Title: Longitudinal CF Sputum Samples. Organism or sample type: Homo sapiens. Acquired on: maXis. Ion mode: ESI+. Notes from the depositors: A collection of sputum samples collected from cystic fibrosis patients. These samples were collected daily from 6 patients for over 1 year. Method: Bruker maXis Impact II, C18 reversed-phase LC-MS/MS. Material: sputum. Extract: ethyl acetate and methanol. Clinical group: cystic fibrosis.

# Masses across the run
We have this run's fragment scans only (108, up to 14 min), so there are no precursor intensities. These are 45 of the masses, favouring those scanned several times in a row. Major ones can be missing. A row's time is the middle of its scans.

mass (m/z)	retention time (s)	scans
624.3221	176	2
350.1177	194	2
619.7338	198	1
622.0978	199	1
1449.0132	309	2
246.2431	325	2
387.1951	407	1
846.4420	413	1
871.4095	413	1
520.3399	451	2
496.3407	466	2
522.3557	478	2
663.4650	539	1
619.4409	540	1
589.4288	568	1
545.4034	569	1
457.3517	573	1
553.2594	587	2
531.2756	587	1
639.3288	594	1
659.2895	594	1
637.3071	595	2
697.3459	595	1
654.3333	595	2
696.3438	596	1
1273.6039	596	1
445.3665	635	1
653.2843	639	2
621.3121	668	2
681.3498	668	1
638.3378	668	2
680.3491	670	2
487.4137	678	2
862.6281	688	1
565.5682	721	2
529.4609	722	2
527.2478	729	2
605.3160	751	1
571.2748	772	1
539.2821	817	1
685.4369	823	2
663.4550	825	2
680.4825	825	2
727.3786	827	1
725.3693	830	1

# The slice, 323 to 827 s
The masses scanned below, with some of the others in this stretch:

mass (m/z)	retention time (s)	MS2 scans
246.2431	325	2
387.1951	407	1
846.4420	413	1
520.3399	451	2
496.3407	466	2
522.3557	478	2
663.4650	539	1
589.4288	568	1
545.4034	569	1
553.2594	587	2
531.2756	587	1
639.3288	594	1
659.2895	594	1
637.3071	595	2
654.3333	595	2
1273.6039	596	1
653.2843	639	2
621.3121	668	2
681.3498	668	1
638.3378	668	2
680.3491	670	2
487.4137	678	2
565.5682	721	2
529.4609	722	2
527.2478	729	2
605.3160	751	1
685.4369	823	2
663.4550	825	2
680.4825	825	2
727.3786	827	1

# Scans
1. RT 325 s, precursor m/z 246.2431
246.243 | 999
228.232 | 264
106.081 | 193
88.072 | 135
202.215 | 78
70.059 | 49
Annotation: Ion C14H32NO2+, likely [M+H]+ of C14H31NO2; structure open.

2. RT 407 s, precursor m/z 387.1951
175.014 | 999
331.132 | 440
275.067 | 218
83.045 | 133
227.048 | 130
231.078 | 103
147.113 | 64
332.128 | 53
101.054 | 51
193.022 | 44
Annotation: Ion formula probably C19H32O6P+. (p = 0.66).
Annotated peaks:
175.014: C6H8O4P+
227.048: C10H12O4P+
231.078: C10H16O4P+
275.067: C11H16O6P+
331.132: C15H24O6P+ (C4H8 lost)
Structure candidates for C19H31O6P [M+H]+, most likely first:
CC(C)(C)c1ccc(OP2(=O)OCC(CO)(CO)CO2)c(C(C)(C)C)c1 (in silico) (0.18)
none of these (0.82)

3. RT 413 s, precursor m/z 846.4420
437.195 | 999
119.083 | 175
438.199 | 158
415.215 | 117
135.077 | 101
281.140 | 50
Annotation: Ion formula probably C48H64NO12+. Another ion of the same compound would help confirm this. (p = 0.74).
Annotated peaks:
415.215: C17H35O11+
437.195: C26H29O6+

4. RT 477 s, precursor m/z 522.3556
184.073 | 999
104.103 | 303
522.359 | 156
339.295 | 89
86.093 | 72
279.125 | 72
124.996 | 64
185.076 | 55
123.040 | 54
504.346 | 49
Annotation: Ion formula C26H53NO7P+; adduct and structure open. This scan alone may not settle the call. (p = 0.98).
Annotated peaks:
184.073: C5H15NO4P+
504.346: C26H51NO6P+ (H2O lost)
522.359: C26H53NO7P+ precursor

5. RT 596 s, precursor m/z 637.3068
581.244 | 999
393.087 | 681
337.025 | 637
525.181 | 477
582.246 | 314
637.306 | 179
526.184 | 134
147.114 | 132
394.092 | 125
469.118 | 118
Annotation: Ion formula probably C33H51O8P2+. (p = 0.58).
Annotated peaks:
393.087: C15H23O8P2+
469.118: C21H27O8P2+
525.181: C25H35O8P2+
581.244: C29H43O8P2+ (C4H8 lost)
637.306: C33H51O8P2+ precursor
Structure candidates for C33H50O8P2 [M+H]+, most likely first:
CC(C)(C)c1ccc(OP2(=O)OCC3(CO2)COP(=O)(Oc2ccc(C(C)(C)C)cc2C(C)(C)C)OC3)c(C(C)(C)C)c1 (0.44)
none of these (0.56)

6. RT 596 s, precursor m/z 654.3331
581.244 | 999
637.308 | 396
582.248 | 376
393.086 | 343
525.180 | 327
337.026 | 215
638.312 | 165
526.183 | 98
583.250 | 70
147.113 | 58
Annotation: Tentative formulas, best first: C42H44N3O4+ 0.10. Neutral losses: NH3 to 637.308.

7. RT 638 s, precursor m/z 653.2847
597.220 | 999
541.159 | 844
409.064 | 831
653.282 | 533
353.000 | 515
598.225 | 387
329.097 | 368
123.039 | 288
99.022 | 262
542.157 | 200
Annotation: Neutral losses: C4H8 to 597.220.

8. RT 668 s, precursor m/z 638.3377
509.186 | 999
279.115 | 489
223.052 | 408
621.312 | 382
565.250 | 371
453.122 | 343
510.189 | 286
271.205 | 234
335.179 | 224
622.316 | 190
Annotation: [M+NH4]+ of C33H50O7P2; best candidate, uncertain: CC(C)(C)c1ccc(OP2OCC3(CO2)COP(=O)(Oc2ccc(C(C)(C)C)cc2C(C)(C)C)OC3)c(C(C)(C)C)c1. (p = 0.51).
Annotated peaks:
271.205: C19H27O+
453.122: C21H27O7P2+
509.186: C25H35O7P2+
565.250: C29H43O7P2+ (C4H11N lost)
621.312: C33H51O7P2+ (NH3 lost)
Structure candidates for C33H50O7P2 [M+NH4]+, most likely first:
CC(C)(C)c1ccc(OP2OCC3(CO2)COP(=O)(Oc2ccc(C(C)(C)C)cc2C(C)(C)C)OC3)c(C(C)(C)C)c1 (0.51)
none of these (0.49)

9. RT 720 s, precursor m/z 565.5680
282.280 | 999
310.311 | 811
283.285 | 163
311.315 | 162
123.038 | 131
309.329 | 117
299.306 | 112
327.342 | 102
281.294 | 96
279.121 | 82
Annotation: Tentatively N-[2-(hexadecanoylamino)ethyl]octadecanamide, CCCCCCCCCCCCCCCCCC(=O)NCCNC(=O)CCCCCCCCCCCCCCC or a related isomer (C36H72N2O2, [M+H]+). This scan alone may not settle the call. (p = 0.69).
Annotated peaks:
281.294: C18H37N2+
282.280: C18H36NO+
299.306: C18H39N2O+
310.311: C20H40NO+

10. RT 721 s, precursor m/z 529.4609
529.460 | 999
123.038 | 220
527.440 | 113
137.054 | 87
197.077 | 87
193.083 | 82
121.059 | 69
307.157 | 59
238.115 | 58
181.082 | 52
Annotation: Ion formula probably C33H62NaO3+. Another ion of the same compound would help confirm this.

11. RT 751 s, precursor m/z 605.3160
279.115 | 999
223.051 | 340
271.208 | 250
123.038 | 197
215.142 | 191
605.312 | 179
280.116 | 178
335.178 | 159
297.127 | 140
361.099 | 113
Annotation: Ion C33H51O6P2+, likely [M+H]+ of C33H50O6P2; structure open. (p = 0.74).
Annotated peaks:
215.142: C15H19O+
223.051: C11H12O3P+
335.178: C19H28O3P+
605.312: C33H51O6P2+ precursor

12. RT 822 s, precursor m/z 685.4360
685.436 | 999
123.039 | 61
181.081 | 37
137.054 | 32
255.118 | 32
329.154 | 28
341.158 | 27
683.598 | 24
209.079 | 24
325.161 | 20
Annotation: Ion formula probably C42H63NaO4P+. Another ion of the same compound would help confirm this.

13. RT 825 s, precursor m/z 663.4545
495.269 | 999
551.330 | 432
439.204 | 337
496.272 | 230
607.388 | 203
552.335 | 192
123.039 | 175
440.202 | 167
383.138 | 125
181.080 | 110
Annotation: [M+H]+ of C42H63O4P, probably Tris(2,4-di-tert-butylphenyl)phosphate, CC(C)(C)c1ccc(OP(=O)(Oc2ccc(C(C)(C)C)cc2C(C)(C)C)Oc2ccc(C(C)(C)C)cc2C(C)(C)C)c(C(C)(C)C)c1. (p = 0.77).
Annotated peaks:
383.138: C22H24O4P+
439.204: C26H32O4P+
495.269: C30H40O4P+
551.330: C34H48O4P+
607.388: C38H56O4P+ (C4H8 lost)
Structure candidates for C42H63O4P [M+H]+, most likely first:
Tris(2,4-di-tert-butylphenyl)phosphate, CC(C)(C)c1ccc(OP(=O)(Oc2ccc(C(C)(C)C)cc2C(C)(C)C)Oc2ccc(C(C)(C)C)cc2C(C)(C)C)c(C(C)(C)C)c1 (0.77)
none of these (0.23)

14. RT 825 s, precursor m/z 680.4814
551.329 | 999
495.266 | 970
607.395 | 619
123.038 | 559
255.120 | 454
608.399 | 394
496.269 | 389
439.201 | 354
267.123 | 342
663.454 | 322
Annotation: Elutes with scan 13, and together they fit one molecule, C42H63O4P, as [M+H]+ there and [M+NH4]+ here. That would make the ion C42H67NO4P+.

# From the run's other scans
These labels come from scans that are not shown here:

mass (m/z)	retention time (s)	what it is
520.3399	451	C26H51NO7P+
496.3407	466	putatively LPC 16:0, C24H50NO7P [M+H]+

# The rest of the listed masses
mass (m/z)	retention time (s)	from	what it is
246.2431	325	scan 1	probably C14H31NO2 [M+H]+
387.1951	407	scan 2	tentatively C19H32O6P+
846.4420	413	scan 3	tentatively C48H64NO12+
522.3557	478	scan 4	probably C26H53NO7P+
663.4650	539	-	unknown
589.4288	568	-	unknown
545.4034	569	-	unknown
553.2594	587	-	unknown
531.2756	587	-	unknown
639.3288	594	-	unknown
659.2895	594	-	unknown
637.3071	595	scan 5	tentatively C33H51O8P2+
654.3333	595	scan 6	unknown
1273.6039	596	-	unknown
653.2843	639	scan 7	unknown
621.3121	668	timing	probably [M+H]+ of the molecule that gives 638.3378 (C33H50O7P2), usually a lab contaminant
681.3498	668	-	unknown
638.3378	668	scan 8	tentatively CC(C)(C)c1ccc(OP2OCC3(CO2)COP(=O)(Oc2ccc(C(C)(C)C)cc2C(C)(C)C)OC3)c(C(C)(C)C)c1, C33H50O7P2 [M+NH4]+, usually a lab contaminant
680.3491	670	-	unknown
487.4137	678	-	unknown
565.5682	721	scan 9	tentatively N-[2-(hexadecanoylamino)ethyl]octadecanamide or an isomer, C36H72N2O2 [M+H]+, usually a lab contaminant
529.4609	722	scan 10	tentatively C33H62NaO3+
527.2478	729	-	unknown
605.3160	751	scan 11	probably C33H50O6P2 [M+H]+
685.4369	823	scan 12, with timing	probably [M+Na]+ of the molecule that gives 663.4550 (likely Tris(2,4-di-tert-butylphenyl)phosphate), usually a lab contaminant
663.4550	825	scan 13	likely Tris(2,4-di-tert-butylphenyl)phosphate, C42H63O4P [M+H]+, usually a lab contaminant
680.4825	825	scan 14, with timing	probably [M+NH4]+ of the molecule that gives 663.4550 (likely Tris(2,4-di-tert-butylphenyl)phosphate), usually a lab contaminant
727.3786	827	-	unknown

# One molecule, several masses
- At 668 s, 2 masses probably come from one molecule, tentatively CC(C)(C)c1ccc(OP2OCC3(CO2)COP(=O)(Oc2ccc(C(C)(C)C)cc2C(C)(C)C)OC3)c(C(C)(C)C)c1 (C33H50O7P2), usually a lab contaminant: 638.3378 [M+NH4]+ and 621.3121 [M+H]+.
- At 825 s, 3 masses probably come from one molecule, likely Tris(2,4-di-tert-butylphenyl)phosphate (C42H63O4P), usually a lab contaminant: 663.4550 [M+H]+, 685.4369 [M+Na]+ and 680.4825 [M+NH4]+.